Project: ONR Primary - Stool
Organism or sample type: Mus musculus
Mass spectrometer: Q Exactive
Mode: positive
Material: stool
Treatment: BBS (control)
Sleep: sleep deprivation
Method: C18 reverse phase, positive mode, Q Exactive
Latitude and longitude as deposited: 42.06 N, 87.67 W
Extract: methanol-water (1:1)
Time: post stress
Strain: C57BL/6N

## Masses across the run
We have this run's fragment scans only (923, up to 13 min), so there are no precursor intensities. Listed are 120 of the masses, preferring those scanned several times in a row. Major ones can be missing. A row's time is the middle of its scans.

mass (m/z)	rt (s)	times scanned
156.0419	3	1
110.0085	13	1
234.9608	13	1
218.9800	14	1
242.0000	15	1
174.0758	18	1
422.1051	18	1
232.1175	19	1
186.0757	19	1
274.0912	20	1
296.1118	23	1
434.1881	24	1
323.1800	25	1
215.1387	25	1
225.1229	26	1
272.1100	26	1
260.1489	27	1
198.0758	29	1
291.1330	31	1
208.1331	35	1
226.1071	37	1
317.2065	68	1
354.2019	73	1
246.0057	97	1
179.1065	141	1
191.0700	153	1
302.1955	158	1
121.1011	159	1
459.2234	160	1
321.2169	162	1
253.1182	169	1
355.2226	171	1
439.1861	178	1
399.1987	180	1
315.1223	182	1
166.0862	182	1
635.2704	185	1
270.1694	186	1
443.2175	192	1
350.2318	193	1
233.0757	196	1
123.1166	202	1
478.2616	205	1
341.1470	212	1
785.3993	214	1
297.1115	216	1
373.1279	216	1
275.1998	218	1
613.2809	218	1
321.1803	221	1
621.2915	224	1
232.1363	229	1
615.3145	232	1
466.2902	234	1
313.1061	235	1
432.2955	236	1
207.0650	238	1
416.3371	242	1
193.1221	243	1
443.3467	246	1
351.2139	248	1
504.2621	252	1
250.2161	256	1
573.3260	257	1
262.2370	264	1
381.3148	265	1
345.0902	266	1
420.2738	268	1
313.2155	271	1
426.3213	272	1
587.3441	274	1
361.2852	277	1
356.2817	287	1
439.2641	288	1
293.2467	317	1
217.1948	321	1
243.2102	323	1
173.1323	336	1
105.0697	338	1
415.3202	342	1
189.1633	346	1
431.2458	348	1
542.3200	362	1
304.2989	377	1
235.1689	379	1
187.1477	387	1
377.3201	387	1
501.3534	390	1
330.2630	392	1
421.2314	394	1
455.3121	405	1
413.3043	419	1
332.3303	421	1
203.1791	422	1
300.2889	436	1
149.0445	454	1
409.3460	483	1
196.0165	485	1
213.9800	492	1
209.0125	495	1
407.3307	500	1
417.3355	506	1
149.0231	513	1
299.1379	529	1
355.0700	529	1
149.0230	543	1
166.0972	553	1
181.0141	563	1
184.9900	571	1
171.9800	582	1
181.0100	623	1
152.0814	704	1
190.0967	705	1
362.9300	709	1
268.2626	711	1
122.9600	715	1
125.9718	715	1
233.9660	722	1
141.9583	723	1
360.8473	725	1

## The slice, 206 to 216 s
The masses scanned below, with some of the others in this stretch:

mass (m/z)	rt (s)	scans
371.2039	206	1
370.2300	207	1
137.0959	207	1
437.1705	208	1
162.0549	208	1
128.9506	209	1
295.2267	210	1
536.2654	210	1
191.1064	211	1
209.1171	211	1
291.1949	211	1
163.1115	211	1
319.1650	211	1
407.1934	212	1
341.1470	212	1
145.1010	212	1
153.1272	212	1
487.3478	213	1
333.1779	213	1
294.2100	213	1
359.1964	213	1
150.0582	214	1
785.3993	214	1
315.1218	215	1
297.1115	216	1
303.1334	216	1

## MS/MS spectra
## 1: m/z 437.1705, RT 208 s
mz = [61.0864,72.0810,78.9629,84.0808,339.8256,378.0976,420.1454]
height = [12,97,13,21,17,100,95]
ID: Tentative composition C24H25N2O6+. Confidence 0.82.
Annotated peaks: 72.0810 C4H10N+; 84.0808 C5H10N+; 378.0976 C21H16NO6+; 420.1454 C24H22NO6+

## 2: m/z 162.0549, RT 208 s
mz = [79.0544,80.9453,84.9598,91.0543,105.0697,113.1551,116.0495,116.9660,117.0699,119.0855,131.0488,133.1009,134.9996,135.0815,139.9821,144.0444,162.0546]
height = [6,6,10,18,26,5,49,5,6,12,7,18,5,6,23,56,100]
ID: C9H8NO2+; most likely C9H7NO2 as [M+H]+. No structure assigned. Confidence 0.98.
Possible structures for C9H7NO2 [M+H]+ (probability): 2,4-Quinolinediol, Oc1cc(O)c2ccccc2n1, p=0.16; 2,8-Quinolinediol, O=c1ccc2cccc(O)c2[nH]1, p=0.11; quinoline-2,6-diol, Oc1ccc2nc(O)ccc2c1, p=0.09; 3-hydroxy-1H-quinolin-2-one, O=c1[nH]c2ccccc2cc1O, p=0.07; something else, p=0.57
Annotated peaks: 79.0544 C6H7+; 91.0543 C7H7+; 116.0495 C8H6N+; 144.0444 C9H6NO+; 162.0546 C9H8NO2+ precursor

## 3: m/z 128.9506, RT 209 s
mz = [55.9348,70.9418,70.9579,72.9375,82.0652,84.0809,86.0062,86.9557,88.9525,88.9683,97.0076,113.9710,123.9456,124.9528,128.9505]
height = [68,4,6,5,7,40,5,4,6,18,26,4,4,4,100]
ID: Likely inorganic or metal-containing ion. Confidence 0.80.

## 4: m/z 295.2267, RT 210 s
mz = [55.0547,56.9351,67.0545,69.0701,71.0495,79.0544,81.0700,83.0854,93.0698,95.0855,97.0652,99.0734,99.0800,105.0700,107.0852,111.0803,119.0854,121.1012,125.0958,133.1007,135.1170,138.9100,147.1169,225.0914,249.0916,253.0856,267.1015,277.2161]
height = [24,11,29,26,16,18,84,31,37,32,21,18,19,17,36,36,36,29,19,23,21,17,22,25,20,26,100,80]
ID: The ion is C18H31O3+. Confidence 1.00.
Annotated peaks: 55.0547 C4H7+; 67.0545 C5H7+; 69.0701 C5H9+; 71.0495 C4H7O+; 79.0544 C6H7+; 81.0700 C6H9+; 83.0854 C6H11+; 93.0698 C7H9+; 95.0855 C7H11+; 97.0652 C6H9O+; 99.0800 C6H11O+; 105.0700 C8H9+; 107.0852 C8H11+; 111.0803 C7H11O+; 119.0854 C9H11+; 121.1012 C9H13+; 125.0958 C8H13O+; 133.1007 C10H13+; 135.1170 C10H15+; 147.1169 C11H15+; 277.2161 C18H29O2+

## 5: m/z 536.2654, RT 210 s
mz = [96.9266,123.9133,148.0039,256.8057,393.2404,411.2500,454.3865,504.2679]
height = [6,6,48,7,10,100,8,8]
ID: Likely CC(CCC(=O)NCCS(=O)(=O)O)C1CCC2C3C(O)CC4CC(=O)CCC4(C)C3CC(O)C12C or a close isomer (C26H43NO7S, [M+Na]+). Confidence 0.77. Likely class: Steroids and steroid derivatives.
Possible structures for C26H43NO7S [M+Na]+ (probability): CC(CCC(=O)NCCS(=O)(=O)O)C1CCC2C3C(O)CC4CC(=O)CCC4(C)C3CC(O)C12C, p=0.28; something else, p=0.72
Annotated peaks: 148.0039 C2H7NNaO3S+; 411.2500 C24H36NaO4+

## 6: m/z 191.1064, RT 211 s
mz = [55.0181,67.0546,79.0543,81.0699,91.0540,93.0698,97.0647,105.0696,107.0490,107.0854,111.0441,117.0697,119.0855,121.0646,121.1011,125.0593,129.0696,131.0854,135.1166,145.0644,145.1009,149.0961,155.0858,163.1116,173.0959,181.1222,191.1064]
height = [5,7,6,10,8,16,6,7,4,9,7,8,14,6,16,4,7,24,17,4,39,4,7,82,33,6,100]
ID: The ion is C12H15O2+. Confidence 1.00.
Annotated peaks: 55.0181 C3H3O+; 67.0546 C5H7+; 79.0543 C6H7+; 81.0699 C6H9+; 91.0540 C7H7+; 93.0698 C7H9+; 97.0647 C6H9O+; 105.0696 C8H9+; 107.0490 C7H7O+; 107.0854 C8H11+; 111.0441 C6H7O2+; 117.0697 C9H9+; 119.0855 C9H11+; 121.0646 C8H9O+; 121.1011 C9H13+; 125.0593 C7H9O2+; 129.0696 C10H9+; 131.0854 C10H11+; 135.1166 C10H15+; 145.0644 C10H9O+; 145.1009 C11H13+; 149.0961 C10H13O+; 155.0858 C12H11+; 163.1116 C11H15O+; 173.0959 C12H13O+; 191.1064 C12H15O2+ precursor

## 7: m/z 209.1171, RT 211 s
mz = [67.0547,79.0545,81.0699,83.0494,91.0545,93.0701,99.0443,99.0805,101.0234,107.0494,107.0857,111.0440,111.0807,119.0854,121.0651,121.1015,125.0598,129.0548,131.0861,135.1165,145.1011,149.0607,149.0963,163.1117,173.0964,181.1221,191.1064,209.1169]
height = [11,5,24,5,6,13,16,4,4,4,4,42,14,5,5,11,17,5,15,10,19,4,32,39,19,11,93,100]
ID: The ion is C12H17O3+. Confidence 1.00.
Annotated peaks: 67.0547 C5H7+; 79.0545 C6H7+; 81.0699 C6H9+; 83.0494 C5H7O+; 91.0545 C7H7+; 93.0701 C7H9+; 99.0443 C5H7O2+; 99.0805 C6H11O+; 101.0234 C4H5O3+; 107.0494 C7H7O+; 107.0857 C8H11+; 111.0440 C6H7O2+; 111.0807 C7H11O+; 119.0854 C9H11+; 121.0651 C8H9O+; 121.1015 C9H13+; 125.0598 C7H9O2+; 129.0548 C6H9O3+; 131.0861 C10H11+; 135.1165 C10H15+; 145.1011 C11H13+; 149.0963 C10H13O+; 163.1117 C11H15O+; 173.0964 C12H13O+; 181.1221 C11H17O2+; 191.1064 C12H15O2+; 209.1169 C12H17O3+ precursor

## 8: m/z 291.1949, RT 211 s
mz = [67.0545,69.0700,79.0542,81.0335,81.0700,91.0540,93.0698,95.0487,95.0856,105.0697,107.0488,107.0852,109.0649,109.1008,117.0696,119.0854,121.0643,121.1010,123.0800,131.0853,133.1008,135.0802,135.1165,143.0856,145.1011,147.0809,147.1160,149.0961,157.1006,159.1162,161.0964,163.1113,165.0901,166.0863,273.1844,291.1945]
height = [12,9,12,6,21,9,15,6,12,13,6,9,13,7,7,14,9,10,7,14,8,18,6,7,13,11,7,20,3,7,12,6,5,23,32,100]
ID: The ion is C18H27O3+. Confidence 0.97.
Annotated peaks: 67.0545 C5H7+; 69.0700 C5H9+; 79.0542 C6H7+; 81.0335 C5H5O+; 81.0700 C6H9+; 91.0540 C7H7+; 93.0698 C7H9+; 95.0487 C6H7O+; 95.0856 C7H11+; 105.0697 C8H9+; 107.0488 C7H7O+; 107.0852 C8H11+; 109.0649 C7H9O+; 109.1008 C8H13+; 117.0696 C9H9+; 119.0854 C9H11+; 121.0643 C8H9O+; 121.1010 C9H13+; 123.0800 C8H11O+; 131.0853 C10H11+; 133.1008 C10H13+; 135.0802 C9H11O+; 135.1165 C10H15+; 143.0856 C11H11+; 145.1011 C11H13+; 147.0809 C10H11O+; 147.1160 C11H15+; 149.0961 C10H13O+; 157.1006 C12H13+; 159.1162 C12H15+; 161.0964 C11H13O+; 163.1113 C11H15O+; 165.0901 C10H13O2+; 273.1844 C18H25O2+; 291.1945 C18H27O3+ precursor

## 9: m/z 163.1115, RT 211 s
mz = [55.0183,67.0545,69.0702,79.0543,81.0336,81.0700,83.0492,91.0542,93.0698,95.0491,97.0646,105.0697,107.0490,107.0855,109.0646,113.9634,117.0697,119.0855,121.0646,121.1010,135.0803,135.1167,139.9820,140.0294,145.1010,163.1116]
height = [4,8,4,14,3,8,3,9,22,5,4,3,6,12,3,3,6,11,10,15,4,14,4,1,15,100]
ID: Level 3: related to the [M+H-2H2O]+ ion of Dihydrojasmonic Acid, CCCCCC1C(=O)CCC1CC(=O)O, with -CH2 (-14.0157 Da). 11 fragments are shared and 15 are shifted. Ion formula C11H15O+. The formula is firmer than the structure.
Annotated peaks: 55.0183 C3H3O+; 67.0545 C5H7+; 69.0702 C5H9+; 79.0543 C6H7+; 81.0336 C5H5O+; 81.0700 C6H9+; 83.0492 C5H7O+; 91.0542 C7H7+; 93.0698 C7H9+; 95.0491 C6H7O+; 97.0646 C6H9O+; 105.0697 C8H9+; 107.0490 C7H7O+; 107.0855 C8H11+; 109.0646 C7H9O+; 117.0697 C9H9+; 119.0855 C9H11+; 121.0646 C8H9O+; 121.1010 C9H13+; 135.0803 C9H11O+; 135.1167 C10H15+; 145.1010 C11H13+; 163.1116 C11H15O+ precursor

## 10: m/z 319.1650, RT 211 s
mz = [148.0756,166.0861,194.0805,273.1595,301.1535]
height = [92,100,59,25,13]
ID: C17H23N2O4+; most likely C17H22N2O4 as [M+H]+. No structure assigned. Confidence 0.95.
Annotated peaks: 148.0756 C9H10NO+; 166.0861 C9H12NO2+; 194.0805 C10H12NO3+; 273.1595 C16H21N2O2+; 301.1535 C17H21N2O3+

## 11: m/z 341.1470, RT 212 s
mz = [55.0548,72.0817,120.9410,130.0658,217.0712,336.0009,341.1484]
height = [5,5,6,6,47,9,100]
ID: Elutes with scan 10, and together they fit one molecule, C17H22N2O4, as [M+H]+ there and [M+Na]+ here. That would make the ion C17H22N2NaO4+.
Annotated peaks: 55.0548 C4H7+; 130.0658 C9H8N+; 217.0712 C10H12NNaO3+•; 341.1484 C17H22N2NaO4+ precursor

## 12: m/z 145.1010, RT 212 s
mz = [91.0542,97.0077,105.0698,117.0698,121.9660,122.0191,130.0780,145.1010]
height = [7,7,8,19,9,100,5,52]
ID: The ion is C11H13+. Much of the strong signal is not assigned to this ion.

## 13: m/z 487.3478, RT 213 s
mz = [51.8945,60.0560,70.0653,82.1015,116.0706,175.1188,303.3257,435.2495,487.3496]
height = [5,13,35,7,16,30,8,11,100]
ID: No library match. Tentative formulas, best first: C24H47N4O6+, score 0.11. Low-mass fragments fit 116.0706 C5H10NO2+, 70.0653 C4H8N+.

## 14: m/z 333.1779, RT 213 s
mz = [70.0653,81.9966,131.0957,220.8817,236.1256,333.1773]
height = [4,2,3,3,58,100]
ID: The ion is C16H26N2NaO4+. Confidence 0.96.
Possible structures for C16H26N2O4 [M+Na]+ (probability): CCCCCC(=O)N1CCCC1C(=O)N1CCCC1C(=O)O (in silico), p=0.06; CCCCCC=CC(=O)N1CCCC1C(=O)NC(C)C(=O)O (in silico), p=0.04; something else, p=0.90
Annotated peaks: 70.0653 C4H8N+; 236.1256 C11H19NNaO3+; 333.1773 C16H26N2NaO4+ precursor

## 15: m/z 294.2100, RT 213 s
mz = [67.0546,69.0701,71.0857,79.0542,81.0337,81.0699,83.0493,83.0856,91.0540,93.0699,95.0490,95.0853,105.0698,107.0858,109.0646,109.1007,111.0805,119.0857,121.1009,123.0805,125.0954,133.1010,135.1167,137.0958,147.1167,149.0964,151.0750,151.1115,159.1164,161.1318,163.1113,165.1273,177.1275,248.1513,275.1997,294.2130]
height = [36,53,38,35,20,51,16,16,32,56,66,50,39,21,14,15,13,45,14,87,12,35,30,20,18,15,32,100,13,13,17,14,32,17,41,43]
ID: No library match. Formula: undetermined. Low-mass fragments fit 93.0699 C7H9+, 91.0540 C7H7+, 83.0856 C6H11+, 83.0493 C5H7O+, 81.0699 C6H9+, 81.0337 C5H5O+, 79.0542 C6H7+, 71.0857 C5H11+, 69.0701 C5H9+, 67.0546 C5H7+.

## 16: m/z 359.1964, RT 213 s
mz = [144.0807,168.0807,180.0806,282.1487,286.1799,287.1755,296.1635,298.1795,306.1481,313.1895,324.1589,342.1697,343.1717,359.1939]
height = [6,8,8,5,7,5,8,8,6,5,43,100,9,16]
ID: C20H27N2O4+; most likely C20H26N2O4 as [M+H]+. No structure assigned. Confidence 0.90.
Possible structures for C20H26N2O4 [M+H]+ (probability): O=C(O)CCCCCCCC1NC(C(=O)O)Cc2c1[nH]c1ccccc21 (in silico), p=0.17; something else, p=0.83
Annotated peaks: 144.0807 C10H10N+; 168.0807 C12H10N+; 180.0806 C13H10N+; 282.1487 C18H20NO2+; 286.1799 C18H24NO2+; 287.1755 C17H23N2O2+; 296.1635 C19H22NO2+; 298.1795 C19H24NO2+; 306.1481 C20H20NO2+; 313.1895 C19H25N2O2+; 324.1589 C20H22NO3+; 342.1697 C20H24NO4+; 359.1939 C20H27N2O4+ precursor

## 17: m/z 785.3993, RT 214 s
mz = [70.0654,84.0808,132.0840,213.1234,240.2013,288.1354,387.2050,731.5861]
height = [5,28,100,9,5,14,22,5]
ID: C38H57N8O8S+; most likely C38H56N8O8S as [M+H]+. No structure assigned. Confidence 0.76.
Possible structures for C38H56N8O8S [M+H]+ (probability): CSCCC(C(=O)NC(CCC(N)=O)C(=O)NC(C(=O)NC(Cc1c[nH]c2ccccc12)C(=O)N1CCCC1C(=O)N1CCCC1C(=O)O)C(C)C)N(C)C (in silico), p=0.10; something else, p=0.90
Annotated peaks: 70.0654 C4H8N+; 84.0808 C5H10N+; 132.0840 C6H14NS+

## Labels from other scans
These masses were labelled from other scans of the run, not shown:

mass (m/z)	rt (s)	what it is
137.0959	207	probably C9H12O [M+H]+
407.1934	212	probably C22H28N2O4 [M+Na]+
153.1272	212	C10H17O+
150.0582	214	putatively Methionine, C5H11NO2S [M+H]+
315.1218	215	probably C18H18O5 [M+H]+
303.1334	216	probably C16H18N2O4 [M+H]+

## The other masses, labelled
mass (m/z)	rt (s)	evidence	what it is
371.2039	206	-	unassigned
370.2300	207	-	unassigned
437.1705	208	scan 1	tentatively C24H25N2O6+
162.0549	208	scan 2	probably C9H7NO2 [M+H]+
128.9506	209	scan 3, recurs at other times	probably an inorganic or metal-containing ion (perhaps background, or a peak's tail)
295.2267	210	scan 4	C18H31O3+
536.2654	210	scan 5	likely CC(CCC(=O)NCCS(=O)(=O)O)C1CCC2C3C(O)CC4CC(=O)CCC4(C)C3CC(O)C12C or an isomer, C26H43NO7S [M+Na]+
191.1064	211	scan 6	C12H15O2+
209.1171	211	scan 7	C12H17O3+
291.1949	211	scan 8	C18H27O3+
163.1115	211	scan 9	C11H15O+
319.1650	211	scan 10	probably C17H22N2O4 [M+H]+
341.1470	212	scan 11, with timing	probably [M+Na]+ of the molecule that gives 319.1650 (C17H22N2O4)
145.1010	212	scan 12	probably C11H13+ (the spectrum may be mixed)
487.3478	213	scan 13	unassigned
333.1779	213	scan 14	C16H26N2NaO4+
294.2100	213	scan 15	unassigned
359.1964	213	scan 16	probably C20H26N2O4 [M+H]+
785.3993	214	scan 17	probably C38H56N8O8S [M+H]+
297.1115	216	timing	probably [M+H-H2O]+ of the molecule that gives 315.1218 (C18H18O5)

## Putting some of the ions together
- At 211 s, 2 masses probably come from one molecule, C17H22N2O4: 319.1650 [M+H]+ and 341.1470 [M+Na]+.
- At 215 s, 2 masses probably come from one molecule, C18H18O5: 315.1218 [M+H]+ and 297.1115 [M+H-H2O]+.